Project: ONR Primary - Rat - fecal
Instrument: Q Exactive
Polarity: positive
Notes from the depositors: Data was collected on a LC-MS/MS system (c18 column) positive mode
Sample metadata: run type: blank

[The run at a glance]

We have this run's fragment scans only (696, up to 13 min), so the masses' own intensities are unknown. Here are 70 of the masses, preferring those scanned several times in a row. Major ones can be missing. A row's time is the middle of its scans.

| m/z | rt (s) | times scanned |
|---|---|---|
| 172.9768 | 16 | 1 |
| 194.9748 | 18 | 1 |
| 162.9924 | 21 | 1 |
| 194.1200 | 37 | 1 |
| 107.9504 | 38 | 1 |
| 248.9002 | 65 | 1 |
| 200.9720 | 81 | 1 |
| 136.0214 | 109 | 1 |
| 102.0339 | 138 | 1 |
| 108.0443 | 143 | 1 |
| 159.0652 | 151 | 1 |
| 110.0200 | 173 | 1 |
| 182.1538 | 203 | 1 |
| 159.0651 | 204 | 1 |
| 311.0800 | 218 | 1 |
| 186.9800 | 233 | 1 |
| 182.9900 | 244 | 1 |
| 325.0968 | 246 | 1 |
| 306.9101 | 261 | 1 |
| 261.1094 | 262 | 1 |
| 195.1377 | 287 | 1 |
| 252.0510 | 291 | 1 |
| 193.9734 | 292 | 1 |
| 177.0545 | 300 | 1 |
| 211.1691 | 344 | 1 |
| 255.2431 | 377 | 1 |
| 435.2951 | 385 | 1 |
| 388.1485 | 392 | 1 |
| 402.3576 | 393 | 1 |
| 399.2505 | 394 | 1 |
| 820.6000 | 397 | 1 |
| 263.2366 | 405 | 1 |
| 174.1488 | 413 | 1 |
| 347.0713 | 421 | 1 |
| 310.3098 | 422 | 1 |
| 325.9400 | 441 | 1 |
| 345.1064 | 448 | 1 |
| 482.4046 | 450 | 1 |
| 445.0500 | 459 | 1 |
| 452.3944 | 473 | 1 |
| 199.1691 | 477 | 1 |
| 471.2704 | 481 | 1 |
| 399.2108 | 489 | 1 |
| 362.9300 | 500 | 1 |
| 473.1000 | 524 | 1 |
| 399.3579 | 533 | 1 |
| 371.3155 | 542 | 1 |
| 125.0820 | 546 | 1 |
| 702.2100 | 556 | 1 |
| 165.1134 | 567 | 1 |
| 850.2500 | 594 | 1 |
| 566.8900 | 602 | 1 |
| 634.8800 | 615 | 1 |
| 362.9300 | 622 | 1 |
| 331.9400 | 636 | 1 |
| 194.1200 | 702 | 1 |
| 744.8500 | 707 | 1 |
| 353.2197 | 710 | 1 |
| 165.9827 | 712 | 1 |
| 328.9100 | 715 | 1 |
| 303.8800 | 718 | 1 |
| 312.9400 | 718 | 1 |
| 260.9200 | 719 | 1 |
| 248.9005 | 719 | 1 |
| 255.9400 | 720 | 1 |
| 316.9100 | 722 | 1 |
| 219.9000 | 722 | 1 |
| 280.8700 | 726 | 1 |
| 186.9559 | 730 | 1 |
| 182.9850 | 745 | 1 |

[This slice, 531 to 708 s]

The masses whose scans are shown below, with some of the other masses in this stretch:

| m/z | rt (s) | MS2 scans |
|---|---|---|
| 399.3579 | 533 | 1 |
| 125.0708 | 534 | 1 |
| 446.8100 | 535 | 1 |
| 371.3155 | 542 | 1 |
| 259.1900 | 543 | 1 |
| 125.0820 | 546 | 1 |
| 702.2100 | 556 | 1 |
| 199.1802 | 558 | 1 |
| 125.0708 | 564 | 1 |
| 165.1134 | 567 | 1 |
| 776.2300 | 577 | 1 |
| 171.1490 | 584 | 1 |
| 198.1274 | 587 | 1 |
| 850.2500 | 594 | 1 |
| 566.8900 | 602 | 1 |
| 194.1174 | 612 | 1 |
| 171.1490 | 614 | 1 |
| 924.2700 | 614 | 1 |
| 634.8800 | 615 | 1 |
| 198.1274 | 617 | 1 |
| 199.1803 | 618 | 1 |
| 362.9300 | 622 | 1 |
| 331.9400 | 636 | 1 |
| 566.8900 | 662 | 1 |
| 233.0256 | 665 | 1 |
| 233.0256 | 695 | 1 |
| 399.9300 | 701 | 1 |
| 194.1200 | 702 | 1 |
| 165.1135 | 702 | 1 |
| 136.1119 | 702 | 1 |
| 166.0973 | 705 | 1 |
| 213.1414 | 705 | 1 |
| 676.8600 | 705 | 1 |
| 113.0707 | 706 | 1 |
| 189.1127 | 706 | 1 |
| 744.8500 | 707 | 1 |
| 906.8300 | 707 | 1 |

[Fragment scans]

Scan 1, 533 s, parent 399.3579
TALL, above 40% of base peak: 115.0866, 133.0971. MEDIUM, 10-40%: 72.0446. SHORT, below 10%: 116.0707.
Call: The ion is C23H47N2O3+.
Assigned peaks: 72.0446: C3H6NO+; 115.0866: C5H11N2O+; 116.0707: C5H10NO2+; 133.0971: C5H13N2O2+

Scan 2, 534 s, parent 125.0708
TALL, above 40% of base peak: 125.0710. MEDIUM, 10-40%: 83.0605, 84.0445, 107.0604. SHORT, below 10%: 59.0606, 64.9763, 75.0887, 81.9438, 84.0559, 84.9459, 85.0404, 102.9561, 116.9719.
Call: The ion is C6H9N2O+.
Assigned peaks: 59.0606: C2H7N2+ (loss of C4H2O); 83.0605: C4H7N2+ (loss of C2H2O); 84.0445: C4H6NO+ (loss of C2H3N); 85.0404: C3H5N2O+ (loss of C3H4); 107.0604: C6H7N2+ (loss of H2O); 125.0710: C6H9N2O+ precursor

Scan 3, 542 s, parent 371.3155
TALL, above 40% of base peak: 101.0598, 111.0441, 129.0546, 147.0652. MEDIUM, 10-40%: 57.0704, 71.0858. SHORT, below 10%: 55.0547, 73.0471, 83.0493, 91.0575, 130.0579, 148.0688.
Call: Neutral formula C22H42O4 ([M+H]+); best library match Di(2-ethylhexyl) adipate, SMILES CCCCC(CC)COC(=O)CCCCC(=O)OCC(CC)CCCC.
Assigned peaks: 55.0547: C4H7+; 57.0704: C4H9+; 71.0858: C5H11+; 83.0493: C5H7O+; 101.0598: C5H9O2+; 111.0441: C6H7O2+; 129.0546: C6H9O3+; 147.0652: C6H11O4+

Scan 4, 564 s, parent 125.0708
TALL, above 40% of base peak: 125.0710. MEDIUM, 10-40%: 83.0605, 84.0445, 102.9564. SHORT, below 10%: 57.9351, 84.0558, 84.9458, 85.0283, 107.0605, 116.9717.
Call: The ion is C6H9N2O+.
Assigned peaks: 83.0605: C4H7N2+ (loss of C2H2O); 84.0445: C4H6NO+ (loss of C2H3N); 107.0605: C6H7N2+ (loss of H2O); 125.0710: C6H9N2O+ precursor

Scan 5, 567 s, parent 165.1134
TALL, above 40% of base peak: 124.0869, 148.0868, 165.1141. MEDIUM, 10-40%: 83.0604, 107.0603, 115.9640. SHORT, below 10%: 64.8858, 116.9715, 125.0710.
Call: The ion is C8H13N4+.
Assigned peaks: 83.0604: C4H7N2+ (loss of C4H6N2); 107.0603: C6H7N2+ (loss of C2H6N2); 124.0869: C6H10N3+ (loss of C2H3N); 148.0868: C8H10N3+ (loss of NH3); 165.1141: C8H13N4+ precursor

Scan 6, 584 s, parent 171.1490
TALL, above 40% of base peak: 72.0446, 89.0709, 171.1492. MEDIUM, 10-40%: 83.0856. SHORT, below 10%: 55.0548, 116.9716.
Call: C9H19N2O+; most likely C9H18N2O as [M+H]+. No structure assigned.
Assigned peaks: 55.0548: C4H7+ (loss of C5H12N2O); 72.0446: C3H6NO+ (loss of C6H13N); 83.0856: C6H11+ (loss of C3H8N2O); 89.0709: C3H9N2O+ (loss of C6H10); 171.1492: C9H19N2O+ precursor
Ranked candidates for C9H18N2O [M+H]+: 3-Cyclohexyl-1,1-dimethylurea, CN(C)C(=O)NC1CCCCC1: 28%; not listed: 72%

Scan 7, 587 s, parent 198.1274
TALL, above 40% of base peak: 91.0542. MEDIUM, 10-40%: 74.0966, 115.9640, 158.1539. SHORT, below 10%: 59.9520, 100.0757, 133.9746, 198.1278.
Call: The ion is C14H16N+. Class: Benzene and substituted derivatives.
Assigned peaks: 91.0542: C7H7+ (loss of C7H9N); 198.1278: C14H16N+ precursor

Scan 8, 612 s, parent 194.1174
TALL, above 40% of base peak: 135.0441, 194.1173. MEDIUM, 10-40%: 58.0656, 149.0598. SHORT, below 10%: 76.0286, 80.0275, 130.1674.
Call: C11H16NO2+; most likely C11H15NO2 as [M+H]+. No structure assigned.
Assigned peaks: 58.0656: C3H8N+ (loss of C8H8O2); 135.0441: C8H7O2+ (loss of C3H9N); 149.0598: C9H9O2+ (loss of C2H7N); 194.1173: C11H16NO2+ precursor
Ranked candidates for C11H15NO2 [M+H]+: 1,3-Benzodioxolylbutanamine, CCC(N)Cc1ccc2c(c1)OCO2: 7%; CNC(C)Cc1cccc(C(=O)O)c1 (in silico): 3%; not listed: 90%

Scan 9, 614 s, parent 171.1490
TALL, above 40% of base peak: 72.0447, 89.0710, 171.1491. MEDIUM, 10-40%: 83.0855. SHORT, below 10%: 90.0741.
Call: C9H19N2O+; most likely C9H18N2O as [M+H]+. No structure assigned.
Assigned peaks: 72.0447: C3H6NO+ (loss of C6H13N); 83.0855: C6H11+ (loss of C3H8N2O); 89.0710: C3H9N2O+ (loss of C6H10); 171.1491: C9H19N2O+ precursor
Ranked candidates for C9H18N2O [M+H]+: 3-Cyclohexyl-1,1-dimethylurea, CN(C)C(=O)NC1CCCCC1: 28%; not listed: 72%

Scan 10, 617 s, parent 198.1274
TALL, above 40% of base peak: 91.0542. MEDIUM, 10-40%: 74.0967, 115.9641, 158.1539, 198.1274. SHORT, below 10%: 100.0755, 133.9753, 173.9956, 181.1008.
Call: The ion is C14H16N+.
Assigned peaks: 91.0542: C7H7+ (loss of C7H9N); 198.1274: C14H16N+ precursor

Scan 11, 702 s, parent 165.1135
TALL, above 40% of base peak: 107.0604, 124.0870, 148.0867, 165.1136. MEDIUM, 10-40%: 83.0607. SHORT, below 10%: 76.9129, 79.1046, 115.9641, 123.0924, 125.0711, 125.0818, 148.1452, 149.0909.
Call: The ion is C8H13N4+.
Assigned peaks: 83.0607: C4H7N2+ (loss of C4H6N2); 107.0604: C6H7N2+ (loss of C2H6N2); 124.0870: C6H10N3+ (loss of C2H3N); 125.0818: C5H9N4+ (loss of C3H4); 148.0867: C8H10N3+ (loss of NH3); 165.1136: C8H13N4+ precursor

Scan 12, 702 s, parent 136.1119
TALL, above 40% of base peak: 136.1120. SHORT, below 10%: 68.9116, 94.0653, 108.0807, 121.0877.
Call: The ion is C9H14N+.
Assigned peaks: 94.0653: C6H8N+ (loss of C3H6); 108.0807: C7H10N+ (loss of C2H4); 121.0877: C8H11N+•; 136.1120: C9H14N+ precursor

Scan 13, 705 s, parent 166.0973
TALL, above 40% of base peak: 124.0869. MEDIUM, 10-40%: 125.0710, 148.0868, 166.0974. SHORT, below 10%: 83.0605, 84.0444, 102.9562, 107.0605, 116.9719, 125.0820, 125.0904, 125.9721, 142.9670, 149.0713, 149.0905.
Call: C8H12N3O+; most likely C8H11N3O as [M+H]+. No structure assigned.
Assigned peaks: 83.0605: C4H7N2+ (loss of C4H5NO); 107.0605: C6H7N2+ (loss of C2H5NO); 124.0869: C6H10N3+ (loss of C2H2O); 125.0710: C6H9N2O+ (loss of C2H3N); 148.0868: C8H10N3+ (loss of H2O); 149.0713: C8H9N2O+ (loss of NH3); 166.0974: C8H12N3O+ precursor
Ranked candidates for C8H11N3O [M+H]+: N-(2,5-dimethylpyrimidin-4-yl)acetamide, CC(=O)Nc1nc(C)ncc1C (in silico): 9%; CC(=O)Nc1cnc(C)nc1C (in silico): 4%; CC(=O)Nc1nc(C)cnc1C (in silico): 4%; not listed: 83%

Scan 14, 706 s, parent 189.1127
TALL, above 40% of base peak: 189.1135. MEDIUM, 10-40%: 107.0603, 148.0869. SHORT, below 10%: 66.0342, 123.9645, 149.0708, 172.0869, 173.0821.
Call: The ion is C10H13N4+.
Assigned peaks: 66.0342: C4H4N+ (loss of C6H9N3); 107.0603: C6H7N2+ (loss of C4H6N2); 148.0869: C8H10N3+ (loss of C2H3N); 172.0869: C10H10N3+ (loss of NH3); 173.0821: C9H9N4+ (loss of CH4); 189.1135: C10H13N4+ precursor

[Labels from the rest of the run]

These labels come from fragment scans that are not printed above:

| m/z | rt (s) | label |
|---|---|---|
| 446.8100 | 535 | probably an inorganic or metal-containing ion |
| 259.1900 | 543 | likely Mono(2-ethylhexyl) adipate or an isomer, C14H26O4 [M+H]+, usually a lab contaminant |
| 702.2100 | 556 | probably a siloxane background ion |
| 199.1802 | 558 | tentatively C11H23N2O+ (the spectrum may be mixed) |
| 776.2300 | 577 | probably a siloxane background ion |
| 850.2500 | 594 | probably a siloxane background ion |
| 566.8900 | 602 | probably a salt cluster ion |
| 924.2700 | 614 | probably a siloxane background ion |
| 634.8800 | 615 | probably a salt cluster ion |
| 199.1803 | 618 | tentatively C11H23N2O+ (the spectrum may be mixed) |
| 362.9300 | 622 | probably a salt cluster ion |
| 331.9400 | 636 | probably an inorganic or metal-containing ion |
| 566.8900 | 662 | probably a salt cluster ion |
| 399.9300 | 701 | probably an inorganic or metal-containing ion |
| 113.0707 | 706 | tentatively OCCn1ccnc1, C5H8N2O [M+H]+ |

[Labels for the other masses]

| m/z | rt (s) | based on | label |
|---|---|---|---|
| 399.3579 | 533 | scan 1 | C23H47N2O3+ |
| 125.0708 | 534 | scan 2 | C6H9N2O+ |
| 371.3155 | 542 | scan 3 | putatively Di(2-ethylhexyl) adipate, C22H42O4 [M+H]+, usually a lab contaminant |
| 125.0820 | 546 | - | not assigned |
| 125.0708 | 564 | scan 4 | C6H9N2O+ |
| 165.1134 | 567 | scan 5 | C8H13N4+ |
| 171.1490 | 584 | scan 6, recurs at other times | probably C9H18N2O [M+H]+ (perhaps background, or a peak's tail) |
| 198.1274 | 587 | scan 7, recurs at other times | C14H16N+ (perhaps background, or a peak's tail) |
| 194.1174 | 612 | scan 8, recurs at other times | probably C11H15NO2 [M+H]+ (perhaps background, or a peak's tail) |
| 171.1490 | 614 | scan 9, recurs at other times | probably C9H18N2O [M+H]+ (perhaps background, or a peak's tail) |
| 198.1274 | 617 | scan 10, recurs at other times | C14H16N+ (perhaps background, or a peak's tail) |
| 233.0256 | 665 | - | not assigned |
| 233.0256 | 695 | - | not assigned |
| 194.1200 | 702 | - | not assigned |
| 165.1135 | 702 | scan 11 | C8H13N4+ |
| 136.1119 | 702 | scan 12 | C9H14N+ |
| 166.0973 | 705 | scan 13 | probably C8H11N3O [M+H]+ |
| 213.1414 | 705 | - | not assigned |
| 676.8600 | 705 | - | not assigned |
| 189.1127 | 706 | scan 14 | C10H13N4+ |
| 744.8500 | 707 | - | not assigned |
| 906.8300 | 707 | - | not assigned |